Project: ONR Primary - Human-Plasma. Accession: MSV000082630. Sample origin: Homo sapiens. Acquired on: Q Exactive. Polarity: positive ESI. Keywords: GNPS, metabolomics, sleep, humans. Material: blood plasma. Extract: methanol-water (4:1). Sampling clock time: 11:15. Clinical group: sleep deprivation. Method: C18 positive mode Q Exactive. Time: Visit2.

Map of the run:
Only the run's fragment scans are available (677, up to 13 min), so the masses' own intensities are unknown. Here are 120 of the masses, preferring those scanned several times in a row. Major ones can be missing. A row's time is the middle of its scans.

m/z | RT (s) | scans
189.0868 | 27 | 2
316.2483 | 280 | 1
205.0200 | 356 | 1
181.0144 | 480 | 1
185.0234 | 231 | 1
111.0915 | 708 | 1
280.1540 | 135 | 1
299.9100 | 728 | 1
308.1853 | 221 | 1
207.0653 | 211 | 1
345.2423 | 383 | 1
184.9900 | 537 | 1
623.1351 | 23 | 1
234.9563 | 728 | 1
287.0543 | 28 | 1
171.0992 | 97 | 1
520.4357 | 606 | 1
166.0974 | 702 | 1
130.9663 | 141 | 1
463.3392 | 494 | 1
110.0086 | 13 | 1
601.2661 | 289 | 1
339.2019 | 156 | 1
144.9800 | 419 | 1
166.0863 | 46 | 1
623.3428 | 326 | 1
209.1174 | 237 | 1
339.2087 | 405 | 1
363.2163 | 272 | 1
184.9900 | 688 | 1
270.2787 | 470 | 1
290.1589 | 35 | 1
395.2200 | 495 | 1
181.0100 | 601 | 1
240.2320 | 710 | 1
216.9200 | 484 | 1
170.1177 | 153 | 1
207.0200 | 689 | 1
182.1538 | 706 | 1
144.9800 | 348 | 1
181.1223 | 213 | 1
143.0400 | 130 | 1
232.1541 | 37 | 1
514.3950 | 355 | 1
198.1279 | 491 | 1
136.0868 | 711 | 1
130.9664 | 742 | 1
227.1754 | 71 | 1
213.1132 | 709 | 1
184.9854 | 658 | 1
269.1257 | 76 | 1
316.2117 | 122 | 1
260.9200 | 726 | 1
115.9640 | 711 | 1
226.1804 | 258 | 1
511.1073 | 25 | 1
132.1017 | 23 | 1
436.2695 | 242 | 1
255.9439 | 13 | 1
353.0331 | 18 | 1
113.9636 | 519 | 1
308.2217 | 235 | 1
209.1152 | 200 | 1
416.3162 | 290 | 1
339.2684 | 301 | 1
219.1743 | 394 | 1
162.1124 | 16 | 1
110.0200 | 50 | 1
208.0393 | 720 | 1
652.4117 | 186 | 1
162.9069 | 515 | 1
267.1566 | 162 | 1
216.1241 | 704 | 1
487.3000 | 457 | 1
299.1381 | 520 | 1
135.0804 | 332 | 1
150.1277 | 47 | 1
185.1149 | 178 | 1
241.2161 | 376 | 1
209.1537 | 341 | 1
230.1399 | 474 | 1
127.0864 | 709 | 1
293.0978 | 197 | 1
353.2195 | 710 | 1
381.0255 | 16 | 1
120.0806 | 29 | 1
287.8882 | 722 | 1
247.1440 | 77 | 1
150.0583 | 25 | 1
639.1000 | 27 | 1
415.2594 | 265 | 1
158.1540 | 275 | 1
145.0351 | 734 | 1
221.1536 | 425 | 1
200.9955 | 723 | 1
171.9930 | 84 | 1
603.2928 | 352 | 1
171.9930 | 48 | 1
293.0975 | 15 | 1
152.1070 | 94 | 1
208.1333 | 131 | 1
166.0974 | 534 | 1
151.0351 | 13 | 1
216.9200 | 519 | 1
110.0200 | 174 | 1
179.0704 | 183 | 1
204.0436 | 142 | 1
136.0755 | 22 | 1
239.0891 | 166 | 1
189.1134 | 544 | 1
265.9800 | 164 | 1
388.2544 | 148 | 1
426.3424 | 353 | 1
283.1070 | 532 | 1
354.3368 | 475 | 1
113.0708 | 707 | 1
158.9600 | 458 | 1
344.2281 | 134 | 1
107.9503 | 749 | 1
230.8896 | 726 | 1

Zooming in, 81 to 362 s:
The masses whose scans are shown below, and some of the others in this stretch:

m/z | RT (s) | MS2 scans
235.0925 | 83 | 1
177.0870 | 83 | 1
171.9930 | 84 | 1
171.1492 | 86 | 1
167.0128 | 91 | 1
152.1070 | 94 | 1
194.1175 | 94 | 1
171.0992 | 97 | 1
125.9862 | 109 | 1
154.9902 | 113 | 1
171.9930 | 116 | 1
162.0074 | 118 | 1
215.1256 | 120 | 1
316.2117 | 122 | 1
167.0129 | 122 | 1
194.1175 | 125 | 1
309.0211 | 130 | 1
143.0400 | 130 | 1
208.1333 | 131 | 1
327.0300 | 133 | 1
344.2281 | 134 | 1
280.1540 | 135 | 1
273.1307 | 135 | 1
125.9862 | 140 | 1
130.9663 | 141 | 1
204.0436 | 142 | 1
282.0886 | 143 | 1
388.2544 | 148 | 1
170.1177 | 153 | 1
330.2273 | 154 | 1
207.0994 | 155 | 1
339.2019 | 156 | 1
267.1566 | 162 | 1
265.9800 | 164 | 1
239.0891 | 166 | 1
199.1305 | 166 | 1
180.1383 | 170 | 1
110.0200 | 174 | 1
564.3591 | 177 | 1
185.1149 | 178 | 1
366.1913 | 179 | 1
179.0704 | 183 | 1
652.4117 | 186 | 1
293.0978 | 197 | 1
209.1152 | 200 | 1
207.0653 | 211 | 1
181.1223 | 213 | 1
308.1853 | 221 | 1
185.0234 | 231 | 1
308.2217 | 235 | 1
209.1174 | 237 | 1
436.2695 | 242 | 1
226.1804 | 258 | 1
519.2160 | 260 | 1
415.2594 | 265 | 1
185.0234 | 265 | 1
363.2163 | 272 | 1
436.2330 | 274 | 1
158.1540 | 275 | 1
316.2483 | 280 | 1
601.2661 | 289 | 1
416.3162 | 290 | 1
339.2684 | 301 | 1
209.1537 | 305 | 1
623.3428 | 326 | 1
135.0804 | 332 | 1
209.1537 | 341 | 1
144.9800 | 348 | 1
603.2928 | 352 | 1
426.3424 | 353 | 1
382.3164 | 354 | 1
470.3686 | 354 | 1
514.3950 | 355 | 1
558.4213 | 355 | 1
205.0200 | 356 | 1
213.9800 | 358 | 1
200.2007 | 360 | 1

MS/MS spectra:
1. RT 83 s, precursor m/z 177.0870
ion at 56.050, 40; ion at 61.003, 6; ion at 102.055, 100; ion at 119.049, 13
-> [M+H]+ of C6H12N2O4, probably Ethylenediaminediacetic acid, O=C(O)CNCCNCC(=O)O. Likely class: Carboxylic acids and derivatives.
Structure candidates for C6H12N2O4 [M+H]+, most likely first: Ethylenediaminediacetic acid, O=C(O)CNCCNCC(=O)O: 0.82; not listed: 0.18

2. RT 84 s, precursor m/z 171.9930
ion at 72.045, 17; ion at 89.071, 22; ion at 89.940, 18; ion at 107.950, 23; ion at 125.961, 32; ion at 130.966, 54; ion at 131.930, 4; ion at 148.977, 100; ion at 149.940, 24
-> Likely inorganic or metal-containing ion.

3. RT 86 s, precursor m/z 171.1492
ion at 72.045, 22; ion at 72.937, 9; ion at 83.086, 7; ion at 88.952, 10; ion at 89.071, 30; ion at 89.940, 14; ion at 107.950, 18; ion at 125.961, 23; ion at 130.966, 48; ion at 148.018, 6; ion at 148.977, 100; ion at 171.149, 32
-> Assigned product ions: 89.071 C3H9N2O+, 83.086 C6H11+, 72.045 C3H6NO+. Ion formula probably C9H19N2O+. Some main peaks are unassigned, so the spectrum may be mixed.

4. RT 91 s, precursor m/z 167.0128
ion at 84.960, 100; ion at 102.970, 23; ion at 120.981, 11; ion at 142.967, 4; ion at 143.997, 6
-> Reads as calcium adduct ion (CaC5H7N2O2+).

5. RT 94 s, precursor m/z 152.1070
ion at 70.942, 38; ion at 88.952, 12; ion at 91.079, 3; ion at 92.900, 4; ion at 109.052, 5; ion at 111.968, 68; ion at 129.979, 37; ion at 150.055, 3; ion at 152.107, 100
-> Likely inorganic or metal-containing ion.

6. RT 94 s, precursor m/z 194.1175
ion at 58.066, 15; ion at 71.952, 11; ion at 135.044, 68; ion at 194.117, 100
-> Fragment formulas: 135.044 C8H7O2+, 58.066 C3H8N+. [M]+ of C11H16NO2; a weak lead is (4-carboxyphenyl)methyl-trimethylazanium, C[N+](C)(C)Cc1ccc(C(=O)O)cc1 or something close to it.
Structure candidates for C11H16NO2 [M]+, most likely first: (4-carboxyphenyl)methyl-trimethylazanium, C[N+](C)(C)Cc1ccc(C(=O)O)cc1: 0.39; (3-carboxyphenyl)methyl-trimethylazanium, C[N+](C)(C)Cc1cccc(C(=O)O)c1: 0.06; not listed: 0.55

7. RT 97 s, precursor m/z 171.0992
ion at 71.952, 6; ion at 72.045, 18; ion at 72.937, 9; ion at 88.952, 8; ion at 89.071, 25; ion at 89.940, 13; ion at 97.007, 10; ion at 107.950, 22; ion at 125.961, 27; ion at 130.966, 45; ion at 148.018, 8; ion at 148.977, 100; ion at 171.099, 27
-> Unassigned.

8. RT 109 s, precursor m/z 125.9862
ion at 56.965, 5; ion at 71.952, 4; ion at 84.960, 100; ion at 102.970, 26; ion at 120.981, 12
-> Reads as calcium adduct ion (CaC3H4NO2+).

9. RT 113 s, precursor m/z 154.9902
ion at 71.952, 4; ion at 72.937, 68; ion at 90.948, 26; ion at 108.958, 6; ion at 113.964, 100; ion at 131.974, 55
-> Likely inorganic or metal-containing ion.

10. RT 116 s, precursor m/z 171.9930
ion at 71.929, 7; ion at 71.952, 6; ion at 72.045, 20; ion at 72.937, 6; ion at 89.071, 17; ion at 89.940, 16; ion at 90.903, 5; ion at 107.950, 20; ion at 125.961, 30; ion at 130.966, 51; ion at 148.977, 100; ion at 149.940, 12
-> Likely inorganic or metal-containing ion.

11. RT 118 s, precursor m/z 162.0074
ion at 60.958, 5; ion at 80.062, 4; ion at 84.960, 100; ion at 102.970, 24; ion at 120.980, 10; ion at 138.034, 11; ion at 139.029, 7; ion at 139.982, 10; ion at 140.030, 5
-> Likely inorganic or metal-containing ion.

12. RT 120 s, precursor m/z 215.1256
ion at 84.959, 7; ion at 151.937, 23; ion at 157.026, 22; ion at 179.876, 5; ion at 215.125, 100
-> Likely inorganic or metal-containing ion. A better scan would help confirm this.

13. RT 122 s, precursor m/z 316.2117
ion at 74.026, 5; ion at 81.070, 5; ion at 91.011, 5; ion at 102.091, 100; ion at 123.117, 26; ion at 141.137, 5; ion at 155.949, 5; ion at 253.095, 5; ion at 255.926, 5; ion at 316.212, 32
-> Peaks explained: 123.117 C9H15+, 102.091 C5H12NO+, 81.070 C6H9+. Likely formula C16H29NO5 ([M+H]+, ion C16H30NO5+).
Structure candidates for C16H29NO5 [M+H]+, most likely first: COC(=O)CCC(=O)OCCN1C(C)(C)CC(O)CC1(C)C: 0.11; CC1(C)CC(OC(=O)CCCC(=O)O)CC(C)(C)N1CCO (in silico): 0.03; COC(=O)CCC(=O)OC1CC(C)(C)N(CCO)C(C)(C)C1 (in silico): 0.03; not listed: 0.83

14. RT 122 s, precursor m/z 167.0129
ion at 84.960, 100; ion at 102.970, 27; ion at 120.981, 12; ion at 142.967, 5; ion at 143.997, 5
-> Reads as calcium adduct ion (CaC5H7N2O2+).

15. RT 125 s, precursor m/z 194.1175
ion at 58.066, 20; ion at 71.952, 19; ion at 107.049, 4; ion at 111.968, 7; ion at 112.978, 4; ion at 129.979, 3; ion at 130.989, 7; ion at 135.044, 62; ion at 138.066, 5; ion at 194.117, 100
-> Assigned ions: 135.044 C8H7O2+, 58.066 C3H8N+. Likely formula C11H16NO2 ([M]+, ion C11H16NO2+).
Structure candidates for C11H16NO2 [M]+, most likely first: (4-carboxyphenyl)methyl-trimethylazanium, C[N+](C)(C)Cc1ccc(C(=O)O)cc1: 0.48; (3-carboxyphenyl)methyl-trimethylazanium, C[N+](C)(C)Cc1cccc(C(=O)O)c1: 0.03; not listed: 0.49

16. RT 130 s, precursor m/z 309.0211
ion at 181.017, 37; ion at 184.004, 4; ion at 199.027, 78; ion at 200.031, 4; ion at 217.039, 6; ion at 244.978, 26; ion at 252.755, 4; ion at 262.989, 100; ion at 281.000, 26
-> Reads as calcium adduct ion (CaC11H13N2O4S+).

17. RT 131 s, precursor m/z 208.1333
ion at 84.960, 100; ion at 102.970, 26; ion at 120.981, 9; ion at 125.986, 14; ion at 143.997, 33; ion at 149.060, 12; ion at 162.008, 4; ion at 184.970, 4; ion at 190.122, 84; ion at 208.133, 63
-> Ion formula probably C12H18NO2+. A better scan would help confirm this. Some main peaks are unassigned, so the spectrum may be mixed.

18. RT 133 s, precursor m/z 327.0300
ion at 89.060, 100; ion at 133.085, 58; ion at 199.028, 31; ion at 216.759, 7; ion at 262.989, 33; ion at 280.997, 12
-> By mass alone: 89.060 C4H9O2+. Possible markers: 89.060 (polyethylene glycol unit).

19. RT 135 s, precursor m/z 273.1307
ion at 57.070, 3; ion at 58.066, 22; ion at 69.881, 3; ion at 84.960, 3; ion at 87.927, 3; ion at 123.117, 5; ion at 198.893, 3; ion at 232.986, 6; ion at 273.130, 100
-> Likely inorganic or metal-containing ion. A better scan would help confirm this.

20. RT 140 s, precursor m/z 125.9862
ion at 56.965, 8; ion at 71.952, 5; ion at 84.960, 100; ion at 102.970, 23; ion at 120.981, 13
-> Reads as calcium adduct ion (CaC3H4NO2+).

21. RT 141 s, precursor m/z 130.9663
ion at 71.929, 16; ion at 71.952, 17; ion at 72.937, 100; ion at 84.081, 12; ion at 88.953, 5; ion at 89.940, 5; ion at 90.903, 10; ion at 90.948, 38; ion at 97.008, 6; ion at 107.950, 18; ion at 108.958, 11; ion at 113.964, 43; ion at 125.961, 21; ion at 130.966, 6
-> Likely inorganic or metal-containing ion.

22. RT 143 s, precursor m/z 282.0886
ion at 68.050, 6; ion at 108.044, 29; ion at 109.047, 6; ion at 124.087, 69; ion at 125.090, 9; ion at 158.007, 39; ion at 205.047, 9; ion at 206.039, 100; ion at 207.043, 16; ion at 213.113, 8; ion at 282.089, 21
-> By mass alone: 124.087 C6H10N3+, 108.044 C6H6NO+, 68.050 C4H6N+.

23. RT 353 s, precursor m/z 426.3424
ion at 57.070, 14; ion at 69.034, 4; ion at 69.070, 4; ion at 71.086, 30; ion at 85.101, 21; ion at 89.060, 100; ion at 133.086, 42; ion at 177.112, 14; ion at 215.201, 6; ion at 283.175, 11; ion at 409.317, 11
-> Assigned ions: 133.086 C6H13O3+, 89.060 C4H9O2+. [M+NH4]+ of C21H44O7; a weak lead is CCCCCCCCCOCCOCCOCCOCCOCCOCCO or something close to it. Likely class: Organooxygen compounds.
Structure candidates for C21H44O7 [M+NH4]+, most likely first: CCCCCCCCCOCCOCCOCCOCCOCCOCCO: 0.37; CC(C)CCCCCCOCCOCCOCCOCCOCCOCCO (in silico): 0.04; not listed: 0.59

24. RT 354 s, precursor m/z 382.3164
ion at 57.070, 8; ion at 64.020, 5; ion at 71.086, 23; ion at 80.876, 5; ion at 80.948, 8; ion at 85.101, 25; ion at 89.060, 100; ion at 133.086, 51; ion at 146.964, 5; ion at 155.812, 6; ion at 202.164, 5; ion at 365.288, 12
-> Peaks explained: 133.086 C6H13O3+, 89.060 C4H9O2+, 85.101 C6H13+. [M+NH4]+ of C19H40O6; a weak lead is 3,6,9,12,15-Pentaoxatetracosan-1-ol, CCCCCCCCCOCCOCCOCCOCCOCCO or something close to it. Likely class: Organooxygen compounds.
Structure candidates for C19H40O6 [M+NH4]+, most likely first: 3,6,9,12,15-Pentaoxatetracosan-1-ol, CCCCCCCCCOCCOCCOCCOCCOCCO: 0.37; CCC(C)CCCCCOCCOCCOCCOCCOCCO: 0.07; CCCCCCC(C)COCCOCCOCCOCCOCCO: 0.07; CCCC(C)CCCCOCCOCCOCCOCCOCCO: 0.05; CCCCCC(C)CCOCCOCCOCCOCCOCCO: 0.05; not listed: 0.39

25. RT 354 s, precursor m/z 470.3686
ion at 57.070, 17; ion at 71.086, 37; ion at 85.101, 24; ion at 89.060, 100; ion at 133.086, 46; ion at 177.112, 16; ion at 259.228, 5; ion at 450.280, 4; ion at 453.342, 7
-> Fragments: 133.086 C6H13O3+, 89.060 C4H9O2+, 85.101 C6H13+, 71.086 C5H11+. [M+NH4]+ of C23H48O8; a weak lead is CCCCCCCCCOCCOCCOCCOCCOCCOCCOCCO or something close to it. Likely class: Organooxygen compounds.
Structure candidates for C23H48O8 [M+NH4]+, most likely first: CCCCCCCCCOCCOCCOCCOCCOCCOCCOCCO: 0.41; CCC(C)CCCCCOCCOCCOCCOCCOCCOCCOCCO (in silico): 0.03; CC(C)CCCCCCOCCOCCOCCOCCOCCOCCOCCO (in silico): 0.03; not listed: 0.53

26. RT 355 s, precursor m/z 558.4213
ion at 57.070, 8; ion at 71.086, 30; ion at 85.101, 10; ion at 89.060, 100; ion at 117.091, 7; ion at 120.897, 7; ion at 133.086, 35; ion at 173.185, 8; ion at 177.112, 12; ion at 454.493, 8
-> Assigned ions: 177.112 C8H17O4+, 133.086 C6H13O3+, 89.060 C4H9O2+, 71.086 C5H11+. [M+NH4]+ of C27H56O10; best candidate, uncertain: CCCCCCCCCOCCOCCOCCOCCOCCOCCOCCOCCOCCO. Likely class: Organooxygen compounds.
Structure candidates for C27H56O10 [M+NH4]+, most likely first: CCCCCCCCCOCCOCCOCCOCCOCCOCCOCCOCCOCCO: 0.54; not listed: 0.46

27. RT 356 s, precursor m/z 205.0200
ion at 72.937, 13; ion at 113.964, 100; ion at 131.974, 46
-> Likely inorganic or metal-containing ion.

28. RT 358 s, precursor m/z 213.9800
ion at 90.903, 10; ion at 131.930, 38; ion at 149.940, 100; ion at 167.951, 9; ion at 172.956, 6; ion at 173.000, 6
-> Likely inorganic or metal-containing ion.

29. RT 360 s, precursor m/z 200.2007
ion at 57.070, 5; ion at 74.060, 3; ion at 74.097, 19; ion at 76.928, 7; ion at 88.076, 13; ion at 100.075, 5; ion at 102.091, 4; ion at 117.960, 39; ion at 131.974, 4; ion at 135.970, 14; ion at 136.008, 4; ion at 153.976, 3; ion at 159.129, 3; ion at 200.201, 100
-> Ion formula C12H26NO+; adduct and structure open. A better scan would help confirm this.

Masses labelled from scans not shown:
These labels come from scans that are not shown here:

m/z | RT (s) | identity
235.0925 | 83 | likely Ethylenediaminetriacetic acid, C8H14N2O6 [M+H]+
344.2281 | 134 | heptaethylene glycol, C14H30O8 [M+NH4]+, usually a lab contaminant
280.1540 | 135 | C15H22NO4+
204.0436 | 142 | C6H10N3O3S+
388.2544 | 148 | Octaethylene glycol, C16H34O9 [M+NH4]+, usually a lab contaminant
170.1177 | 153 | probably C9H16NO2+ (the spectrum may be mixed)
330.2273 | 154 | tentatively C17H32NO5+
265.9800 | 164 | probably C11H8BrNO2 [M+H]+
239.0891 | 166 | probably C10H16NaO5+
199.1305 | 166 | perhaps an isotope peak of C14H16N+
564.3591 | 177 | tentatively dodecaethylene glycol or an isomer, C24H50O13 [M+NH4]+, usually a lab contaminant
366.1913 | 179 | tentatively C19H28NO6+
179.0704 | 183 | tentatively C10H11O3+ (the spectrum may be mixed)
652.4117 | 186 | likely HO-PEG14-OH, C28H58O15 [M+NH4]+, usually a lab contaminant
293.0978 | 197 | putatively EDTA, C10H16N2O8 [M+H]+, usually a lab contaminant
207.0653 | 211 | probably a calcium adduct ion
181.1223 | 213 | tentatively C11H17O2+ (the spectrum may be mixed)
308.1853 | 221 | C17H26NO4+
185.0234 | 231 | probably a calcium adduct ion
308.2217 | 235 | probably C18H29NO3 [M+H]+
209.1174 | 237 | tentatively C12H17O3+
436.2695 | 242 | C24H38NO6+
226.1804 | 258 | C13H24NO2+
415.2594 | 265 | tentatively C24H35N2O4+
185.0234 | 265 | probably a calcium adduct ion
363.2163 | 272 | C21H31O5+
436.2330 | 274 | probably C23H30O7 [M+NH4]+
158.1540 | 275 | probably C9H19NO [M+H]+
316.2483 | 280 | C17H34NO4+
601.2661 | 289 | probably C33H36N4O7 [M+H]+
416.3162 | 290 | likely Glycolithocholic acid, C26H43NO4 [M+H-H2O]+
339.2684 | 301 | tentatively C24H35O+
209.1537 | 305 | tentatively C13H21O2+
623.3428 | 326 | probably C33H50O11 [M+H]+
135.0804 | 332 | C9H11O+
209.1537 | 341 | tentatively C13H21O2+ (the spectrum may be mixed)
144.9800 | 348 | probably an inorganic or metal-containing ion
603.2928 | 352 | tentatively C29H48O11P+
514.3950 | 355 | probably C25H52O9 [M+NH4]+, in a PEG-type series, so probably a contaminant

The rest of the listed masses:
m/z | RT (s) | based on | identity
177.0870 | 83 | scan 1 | likely Ethylenediaminediacetic acid, C6H12N2O4 [M+H]+
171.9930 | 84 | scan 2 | probably an inorganic or metal-containing ion
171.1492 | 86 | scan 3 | tentatively C9H19N2O+ (the spectrum may be mixed)
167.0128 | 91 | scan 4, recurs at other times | probably a calcium adduct ion (perhaps background, or a peak's tail)
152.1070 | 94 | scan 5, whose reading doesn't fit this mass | unlabelled
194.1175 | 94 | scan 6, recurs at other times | tentatively (4-carboxyphenyl)methyl-trimethylazanium or an isomer, C11H16NO2 [M]+, usually a lab contaminant (perhaps background, or a peak's tail)
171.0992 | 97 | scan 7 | unlabelled
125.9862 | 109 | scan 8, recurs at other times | probably a calcium adduct ion (perhaps background, or a peak's tail)
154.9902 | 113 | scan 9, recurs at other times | probably an inorganic or metal-containing ion (perhaps background, or a peak's tail)
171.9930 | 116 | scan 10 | probably an inorganic or metal-containing ion
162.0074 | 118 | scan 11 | probably an inorganic or metal-containing ion
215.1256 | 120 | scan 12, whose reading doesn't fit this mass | unlabelled
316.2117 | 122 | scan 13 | probably C16H29NO5 [M+H]+
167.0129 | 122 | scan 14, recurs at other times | probably a calcium adduct ion (perhaps background, or a peak's tail)
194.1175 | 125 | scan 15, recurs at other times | probably C11H16NO2 [M]+ (perhaps background, or a peak's tail)
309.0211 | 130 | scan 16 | probably a calcium adduct ion
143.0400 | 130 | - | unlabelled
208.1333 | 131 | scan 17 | tentatively C12H18NO2+ (the spectrum may be mixed)
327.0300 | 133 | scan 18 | unlabelled
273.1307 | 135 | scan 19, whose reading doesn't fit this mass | unlabelled
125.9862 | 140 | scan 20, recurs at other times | probably a calcium adduct ion (perhaps background, or a peak's tail)
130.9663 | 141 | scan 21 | probably an inorganic or metal-containing ion
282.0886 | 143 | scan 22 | unlabelled
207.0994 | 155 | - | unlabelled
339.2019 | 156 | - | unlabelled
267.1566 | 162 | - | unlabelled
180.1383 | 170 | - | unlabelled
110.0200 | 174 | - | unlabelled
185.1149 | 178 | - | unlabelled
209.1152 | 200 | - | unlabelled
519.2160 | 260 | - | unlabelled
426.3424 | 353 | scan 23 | tentatively CCCCCCCCCOCCOCCOCCOCCOCCOCCO or an isomer, C21H44O7 [M+NH4]+, usually a lab contaminant
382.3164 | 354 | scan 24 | tentatively 3,6,9,12,15-Pentaoxatetracosan-1-ol or an isomer, C19H40O6 [M+NH4]+, usually a lab contaminant
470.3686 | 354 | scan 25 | tentatively CCCCCCCCCOCCOCCOCCOCCOCCOCCOCCO or an isomer, C23H48O8 [M+NH4]+, usually a lab contaminant
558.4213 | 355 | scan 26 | tentatively CCCCCCCCCOCCOCCOCCOCCOCCOCCOCCOCCOCCO, C27H56O10 [M+NH4]+, usually a lab contaminant
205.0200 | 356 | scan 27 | probably an inorganic or metal-containing ion
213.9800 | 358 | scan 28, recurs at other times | probably an inorganic or metal-containing ion (perhaps background, or a peak's tail)
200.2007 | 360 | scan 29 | probably C12H26NO+